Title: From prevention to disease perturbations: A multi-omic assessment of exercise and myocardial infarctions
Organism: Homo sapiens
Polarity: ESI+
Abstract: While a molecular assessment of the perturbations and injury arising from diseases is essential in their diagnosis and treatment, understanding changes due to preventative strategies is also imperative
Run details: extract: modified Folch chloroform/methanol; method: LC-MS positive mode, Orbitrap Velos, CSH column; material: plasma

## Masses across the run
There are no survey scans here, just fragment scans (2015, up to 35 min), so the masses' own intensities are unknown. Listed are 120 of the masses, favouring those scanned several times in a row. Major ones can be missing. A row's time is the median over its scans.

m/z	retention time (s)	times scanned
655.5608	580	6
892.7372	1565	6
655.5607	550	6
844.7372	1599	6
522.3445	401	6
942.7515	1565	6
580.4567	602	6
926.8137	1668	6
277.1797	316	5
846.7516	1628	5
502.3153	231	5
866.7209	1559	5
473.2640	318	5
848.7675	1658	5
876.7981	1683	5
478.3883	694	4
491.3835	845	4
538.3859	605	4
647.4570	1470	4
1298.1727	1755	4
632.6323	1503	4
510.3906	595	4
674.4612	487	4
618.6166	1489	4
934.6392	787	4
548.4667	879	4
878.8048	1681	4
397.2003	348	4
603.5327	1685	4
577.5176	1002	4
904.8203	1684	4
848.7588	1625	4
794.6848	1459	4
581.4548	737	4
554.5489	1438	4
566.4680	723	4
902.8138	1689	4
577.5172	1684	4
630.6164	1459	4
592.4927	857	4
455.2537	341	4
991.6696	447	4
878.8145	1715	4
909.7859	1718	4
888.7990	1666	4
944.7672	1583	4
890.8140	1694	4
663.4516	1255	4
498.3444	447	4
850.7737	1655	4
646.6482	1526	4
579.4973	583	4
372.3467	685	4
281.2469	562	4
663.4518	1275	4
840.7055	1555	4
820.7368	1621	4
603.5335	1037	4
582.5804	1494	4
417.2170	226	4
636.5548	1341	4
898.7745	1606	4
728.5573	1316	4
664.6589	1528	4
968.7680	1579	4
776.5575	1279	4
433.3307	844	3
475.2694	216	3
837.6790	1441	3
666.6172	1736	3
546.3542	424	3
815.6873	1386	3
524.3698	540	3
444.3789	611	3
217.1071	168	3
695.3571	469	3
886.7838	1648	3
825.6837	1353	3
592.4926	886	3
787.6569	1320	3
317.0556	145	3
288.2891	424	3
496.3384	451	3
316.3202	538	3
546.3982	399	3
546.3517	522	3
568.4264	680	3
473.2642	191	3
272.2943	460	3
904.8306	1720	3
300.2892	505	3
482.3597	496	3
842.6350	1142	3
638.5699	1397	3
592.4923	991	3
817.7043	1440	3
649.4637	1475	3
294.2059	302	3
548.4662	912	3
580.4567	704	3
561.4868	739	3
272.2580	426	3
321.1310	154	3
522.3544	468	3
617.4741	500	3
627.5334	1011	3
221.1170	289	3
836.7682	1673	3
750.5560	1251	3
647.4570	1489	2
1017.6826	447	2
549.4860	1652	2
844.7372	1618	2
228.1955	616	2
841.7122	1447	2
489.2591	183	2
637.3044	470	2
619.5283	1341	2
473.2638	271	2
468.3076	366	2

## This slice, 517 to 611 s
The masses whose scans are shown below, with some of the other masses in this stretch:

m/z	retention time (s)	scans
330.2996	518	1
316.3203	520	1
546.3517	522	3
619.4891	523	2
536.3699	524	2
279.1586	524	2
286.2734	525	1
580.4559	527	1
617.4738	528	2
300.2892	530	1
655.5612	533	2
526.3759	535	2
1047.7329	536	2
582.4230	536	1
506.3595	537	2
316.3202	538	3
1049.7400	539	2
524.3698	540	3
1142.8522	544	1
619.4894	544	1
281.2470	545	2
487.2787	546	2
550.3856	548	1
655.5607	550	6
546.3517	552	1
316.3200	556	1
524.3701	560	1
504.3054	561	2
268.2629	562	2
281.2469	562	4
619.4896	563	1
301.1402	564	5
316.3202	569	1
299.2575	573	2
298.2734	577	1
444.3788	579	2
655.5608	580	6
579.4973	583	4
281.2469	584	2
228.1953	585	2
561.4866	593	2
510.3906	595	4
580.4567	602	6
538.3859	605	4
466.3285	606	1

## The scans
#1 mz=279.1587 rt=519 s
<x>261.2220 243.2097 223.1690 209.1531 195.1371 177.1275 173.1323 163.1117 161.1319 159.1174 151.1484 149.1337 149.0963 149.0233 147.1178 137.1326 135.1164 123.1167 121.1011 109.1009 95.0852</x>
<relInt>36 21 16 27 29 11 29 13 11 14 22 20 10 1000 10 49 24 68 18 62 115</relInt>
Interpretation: Likely formula C16H22O4 ([M+H]+, ion C16H23O4+). Confidence 0.96. Likely class: Benzene and substituted derivatives.
Annotated peaks:
- 95.0852 C7H11+
- 109.1009 C8H13+
- 123.1167 C9H15+
- 137.1326 C10H17+
- 149.0233 C8H5O3+

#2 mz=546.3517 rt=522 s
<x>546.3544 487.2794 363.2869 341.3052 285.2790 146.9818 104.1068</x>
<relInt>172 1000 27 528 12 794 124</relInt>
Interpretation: Tentatively the lipid LPC 18:0 (C26H54NO7P, [M+Na]+). Confidence 0.52.
Annotated peaks:
- 104.1068 C5H14NO+
- 146.9818 C2H5NaO4P+
- 341.3052 C21H41O3+
- 487.2794 C23H45NaO7P+
- 546.3544 C26H54NNaO7P+ precursor

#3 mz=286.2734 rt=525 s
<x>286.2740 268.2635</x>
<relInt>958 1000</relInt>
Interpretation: Likely formula C17H35NO2 ([M+H]+, ion C17H36NO2+). This scan alone may not settle the call. Confidence 0.84.
Annotated peaks:
- 268.2635 C17H34NO+
- 286.2740 C17H36NO2+ precursor

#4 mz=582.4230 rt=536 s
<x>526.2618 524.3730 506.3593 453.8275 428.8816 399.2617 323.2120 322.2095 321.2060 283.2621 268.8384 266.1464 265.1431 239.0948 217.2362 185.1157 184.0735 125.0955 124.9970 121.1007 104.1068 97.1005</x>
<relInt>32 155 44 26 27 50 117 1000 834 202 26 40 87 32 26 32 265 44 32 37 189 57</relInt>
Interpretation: By mass alone: 104.1068 C5H14NO+, 97.1005 C7H13+.

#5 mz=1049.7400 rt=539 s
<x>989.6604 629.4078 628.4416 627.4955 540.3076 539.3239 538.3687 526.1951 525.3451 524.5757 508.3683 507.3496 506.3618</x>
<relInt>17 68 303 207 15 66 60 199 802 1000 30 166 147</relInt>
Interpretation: The ion is C52H109N2O14P2+. The selected precursor is its M+2 isotope peak.

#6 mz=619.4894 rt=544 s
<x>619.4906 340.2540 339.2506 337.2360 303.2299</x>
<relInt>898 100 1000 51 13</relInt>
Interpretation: Ion formula probably C36H68NaO6+. Confidence 0.61.
Annotated peaks:
- 339.2506 C18H36NaO4+
- 619.4906 C36H68NaO6+ precursor

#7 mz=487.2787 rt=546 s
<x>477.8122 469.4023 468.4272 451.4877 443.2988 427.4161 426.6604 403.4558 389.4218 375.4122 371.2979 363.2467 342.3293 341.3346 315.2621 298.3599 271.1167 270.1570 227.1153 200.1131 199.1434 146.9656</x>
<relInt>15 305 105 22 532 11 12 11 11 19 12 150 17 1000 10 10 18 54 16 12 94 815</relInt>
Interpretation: Ion formula probably C23H45NaO7P+. This scan alone may not settle the call. Some main peaks are unassigned, so the spectrum may be mixed.

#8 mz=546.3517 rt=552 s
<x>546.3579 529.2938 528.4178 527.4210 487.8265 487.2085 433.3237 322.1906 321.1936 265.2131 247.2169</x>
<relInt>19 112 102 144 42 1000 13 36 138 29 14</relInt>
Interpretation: The ion is C26H54NNaO7P+. This scan alone may not settle the call. Some main peaks are unassigned, so the spectrum may be mixed.

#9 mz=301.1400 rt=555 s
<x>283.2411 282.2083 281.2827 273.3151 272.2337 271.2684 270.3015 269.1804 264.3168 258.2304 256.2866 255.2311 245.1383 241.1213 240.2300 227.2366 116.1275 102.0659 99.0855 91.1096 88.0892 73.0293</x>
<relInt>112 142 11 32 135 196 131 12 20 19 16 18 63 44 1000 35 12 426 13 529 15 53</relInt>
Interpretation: Ion formula probably C16H22NaO4+. This scan alone may not settle the call. Some main peaks are unassigned, so the spectrum may be mixed.

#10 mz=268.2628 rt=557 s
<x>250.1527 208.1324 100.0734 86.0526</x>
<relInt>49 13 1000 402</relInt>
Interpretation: Ion formula probably C17H34NO+. Some main peaks are unassigned, so the spectrum may be mixed.

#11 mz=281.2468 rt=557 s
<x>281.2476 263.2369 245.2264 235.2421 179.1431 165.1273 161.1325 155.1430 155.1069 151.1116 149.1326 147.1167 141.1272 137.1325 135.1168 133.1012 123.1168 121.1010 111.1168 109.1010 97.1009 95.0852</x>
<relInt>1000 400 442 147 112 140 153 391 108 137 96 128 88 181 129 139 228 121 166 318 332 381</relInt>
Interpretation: The ion is C18H33O2+. Confidence 1.00.
Annotated peaks:
- 95.0852 C7H11+
- 97.1009 C7H13+
- 109.1010 C8H13+
- 111.1168 C8H15+
- 121.1010 C9H13+
- 123.1168 C9H15+
- 133.1012 C10H13+
- 135.1168 C10H15+
- 137.1325 C10H17+
- 141.1272 C9H17O+
- 147.1167 C11H15+
- 149.1326 C11H17+
- 151.1116 C10H15O+
- 155.1069 C9H15O2+
- 155.1430 C10H19O+
- 165.1273 C11H17O+
- 179.1431 C12H19O+
- 235.2421 C17H31+
- 245.2264 C18H29+
- 263.2369 C18H31O+
- 281.2476 C18H33O2+ precursor

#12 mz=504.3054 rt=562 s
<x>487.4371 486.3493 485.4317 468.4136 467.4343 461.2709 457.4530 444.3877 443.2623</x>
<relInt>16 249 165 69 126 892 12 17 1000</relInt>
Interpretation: Ion formula probably C23H48NNaO7P+. This scan alone may not settle the call. Some main peaks are unassigned, so the spectrum may be mixed.

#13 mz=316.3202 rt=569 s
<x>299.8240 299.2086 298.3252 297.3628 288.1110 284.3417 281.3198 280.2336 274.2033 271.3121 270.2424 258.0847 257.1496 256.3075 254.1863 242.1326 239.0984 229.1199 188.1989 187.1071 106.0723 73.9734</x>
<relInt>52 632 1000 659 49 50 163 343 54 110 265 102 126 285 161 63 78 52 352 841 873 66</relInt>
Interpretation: Ion formula probably C19H42NO2+. Some main peaks are unassigned, so the spectrum may be mixed.

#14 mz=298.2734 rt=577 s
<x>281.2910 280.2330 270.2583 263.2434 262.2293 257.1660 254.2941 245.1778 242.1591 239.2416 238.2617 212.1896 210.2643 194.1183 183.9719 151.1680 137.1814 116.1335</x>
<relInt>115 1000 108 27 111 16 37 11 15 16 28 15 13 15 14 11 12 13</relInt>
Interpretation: Ion formula probably C18H36NO2+. Some main peaks are unassigned, so the spectrum may be mixed.

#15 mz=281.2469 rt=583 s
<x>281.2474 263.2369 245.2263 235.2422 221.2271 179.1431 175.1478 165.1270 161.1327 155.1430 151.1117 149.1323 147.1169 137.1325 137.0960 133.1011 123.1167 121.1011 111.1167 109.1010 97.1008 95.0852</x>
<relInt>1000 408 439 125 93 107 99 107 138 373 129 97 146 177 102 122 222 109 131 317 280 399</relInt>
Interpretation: The ion is C18H33O2+. Confidence 1.00.
Annotated peaks:
- 95.0852 C7H11+
- 97.1008 C7H13+
- 109.1010 C8H13+
- 111.1167 C8H15+
- 121.1011 C9H13+
- 123.1167 C9H15+
- 133.1011 C10H13+
- 137.0960 C9H13O+
- 137.1325 C10H17+
- 147.1169 C11H15+
- 149.1323 C11H17+
- 151.1117 C10H15O+
- 155.1430 C10H19O+
- 165.1270 C11H17O+
- 179.1431 C12H19O+
- 221.2271 C16H29+
- 235.2422 C17H31+
- 245.2263 C18H29+
- 263.2369 C18H31O+
- 281.2474 C18H33O2+ precursor

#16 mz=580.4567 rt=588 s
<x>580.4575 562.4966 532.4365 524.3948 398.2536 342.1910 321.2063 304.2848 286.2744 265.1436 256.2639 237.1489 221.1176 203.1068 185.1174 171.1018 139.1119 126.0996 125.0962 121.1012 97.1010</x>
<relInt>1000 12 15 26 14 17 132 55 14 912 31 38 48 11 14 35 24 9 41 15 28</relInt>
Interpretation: Ion formula probably C34H62NO6+. This scan alone may not settle the call. Confidence 0.63.
Annotated peaks:
- 125.0962 C8H13O+
- 221.1176 C13H17O3+
- 237.1489 C14H21O3+
- 265.1436 C15H21O4+
- 304.2848 C17H38NO3+
- 321.2063 C19H29O4+
- 580.4575 C34H62NO6+ precursor

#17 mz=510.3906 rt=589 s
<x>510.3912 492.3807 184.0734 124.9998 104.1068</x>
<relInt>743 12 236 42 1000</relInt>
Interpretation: Likely the lipid LPC O-18:0 (C26H56NO6P, [M+H]+). Confidence 0.76.
Annotated peaks:
- 104.1068 C5H14NO+
- 124.9998 C2H6O4P+
- 184.0734 C5H15NO4P+
- 510.3912 C26H57NO6P+ precursor

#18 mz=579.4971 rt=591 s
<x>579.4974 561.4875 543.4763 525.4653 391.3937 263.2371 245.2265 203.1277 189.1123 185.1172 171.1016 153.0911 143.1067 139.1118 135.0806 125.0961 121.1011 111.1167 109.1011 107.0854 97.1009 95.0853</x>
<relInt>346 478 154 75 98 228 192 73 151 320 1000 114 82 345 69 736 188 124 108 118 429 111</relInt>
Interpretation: Ion formula probably C36H67O5+. This ion alone may not settle the call. Confidence 0.90.
Annotated peaks:
- 95.0853 C7H11+
- 97.1009 C7H13+
- 107.0854 C8H11+
- 109.1011 C8H13+
- 111.1167 C8H15+
- 121.1011 C9H13+
- 125.0961 C8H13O+
- 135.0806 C9H11O+
- 139.1118 C9H15O+
- 143.1067 C8H15O2+
- 153.0911 C9H13O2+
- 171.1016 C9H15O3+
- 185.1172 C10H17O3+
- 189.1123 C9H17O4+
- 203.1277 C10H19O4+
- 245.2265 C18H29+
- 263.2371 C18H31O+
- 391.3937 C27H51O+
- 525.4653 C36H61O2+
- 543.4763 C36H63O3+
- 561.4875 C36H65O4+
- 579.4974 C36H67O5+ precursor

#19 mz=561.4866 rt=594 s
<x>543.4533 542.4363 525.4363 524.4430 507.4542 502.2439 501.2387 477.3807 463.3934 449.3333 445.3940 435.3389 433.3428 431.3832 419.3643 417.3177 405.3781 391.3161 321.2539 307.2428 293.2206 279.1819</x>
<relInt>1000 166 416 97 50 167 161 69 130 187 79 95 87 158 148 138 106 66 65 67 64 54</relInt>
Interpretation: The ion is C36H65O4+. This scan alone may not settle the call. Some main peaks are unassigned, so the spectrum may be mixed.

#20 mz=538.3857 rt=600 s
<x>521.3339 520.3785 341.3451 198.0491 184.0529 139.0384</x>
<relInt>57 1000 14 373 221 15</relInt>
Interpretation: The ion is C27H57NO7P+. This scan alone may not settle the call.

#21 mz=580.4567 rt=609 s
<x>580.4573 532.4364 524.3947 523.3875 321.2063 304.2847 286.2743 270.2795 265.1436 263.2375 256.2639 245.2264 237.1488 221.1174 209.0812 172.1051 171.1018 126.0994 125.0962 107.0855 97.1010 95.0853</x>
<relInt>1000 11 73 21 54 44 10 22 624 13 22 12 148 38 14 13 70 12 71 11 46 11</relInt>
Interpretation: Neutral losses: C4H8 to 524.3947. Ranked ion formulas (unconfirmed): C34H62NO6+, score 0.87. Under C34H62NO6+: fragments: 524.3947 C30H54NO6+, 321.2063 C19H29O4+, 304.2847 C17H38NO3+, 265.1436 C15H21O4+, 237.1488 C14H21O3+, 221.1174 C13H17O3+, 171.1018 C9H15O3+, 125.0962 C8H13O+, 97.1010 C7H13+.

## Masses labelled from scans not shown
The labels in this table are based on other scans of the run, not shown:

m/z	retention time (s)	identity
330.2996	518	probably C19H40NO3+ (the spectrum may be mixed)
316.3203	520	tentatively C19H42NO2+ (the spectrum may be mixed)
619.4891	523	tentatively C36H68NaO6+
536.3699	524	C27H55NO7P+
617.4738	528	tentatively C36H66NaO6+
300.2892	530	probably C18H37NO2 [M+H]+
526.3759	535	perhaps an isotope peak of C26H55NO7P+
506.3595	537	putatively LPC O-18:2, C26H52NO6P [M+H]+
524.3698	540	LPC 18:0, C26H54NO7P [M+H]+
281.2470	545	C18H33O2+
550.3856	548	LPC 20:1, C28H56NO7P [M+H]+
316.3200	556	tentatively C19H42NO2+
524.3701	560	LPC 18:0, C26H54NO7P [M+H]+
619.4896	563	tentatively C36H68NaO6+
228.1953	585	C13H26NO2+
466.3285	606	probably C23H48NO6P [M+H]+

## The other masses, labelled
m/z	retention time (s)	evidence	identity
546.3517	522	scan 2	tentatively LPC 18:0, C26H54NO7P [M+Na]+
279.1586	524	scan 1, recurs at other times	probably C16H22O4 [M+H]+ (perhaps background, or a peak's tail)
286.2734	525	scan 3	probably C17H35NO2 [M+H]+
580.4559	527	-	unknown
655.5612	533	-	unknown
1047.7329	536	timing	probably [2M+H]+ of the molecule that gives 524.3698 (LPC 18:0)
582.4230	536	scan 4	unknown
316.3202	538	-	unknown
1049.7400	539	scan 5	perhaps an isotope peak of C52H109N2O14P2+
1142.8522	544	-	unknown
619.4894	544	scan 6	tentatively C36H68NaO6+
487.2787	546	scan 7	tentatively C23H45NaO7P+ (the spectrum may be mixed)
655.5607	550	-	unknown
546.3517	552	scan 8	probably C26H54NNaO7P+ (the spectrum may be mixed)
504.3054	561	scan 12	tentatively C23H48NNaO7P+ (the spectrum may be mixed)
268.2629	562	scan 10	tentatively C17H34NO+ (the spectrum may be mixed)
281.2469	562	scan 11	C18H33O2+
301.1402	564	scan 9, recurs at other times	tentatively C16H22NaO4+ (the spectrum may be mixed) (perhaps background, or a peak's tail)
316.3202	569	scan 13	tentatively C19H42NO2+ (the spectrum may be mixed)
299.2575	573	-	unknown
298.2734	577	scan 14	tentatively C18H36NO2+ (the spectrum may be mixed)
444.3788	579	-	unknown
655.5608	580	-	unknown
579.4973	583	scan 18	tentatively C36H67O5+
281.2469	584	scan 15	C18H33O2+
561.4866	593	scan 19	probably C36H65O4+ (the spectrum may be mixed)
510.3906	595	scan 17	likely LPC O-18:0, C26H56NO6P [M+H]+
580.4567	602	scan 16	tentatively C34H62NO6+
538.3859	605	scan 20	probably C27H57NO7P+

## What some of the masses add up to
- At 540 s, 2 masses probably come from one molecule, LPC 18:0 (C26H54NO7P): 524.3698 [M+H]+ and 1047.7329 [2M+H]+.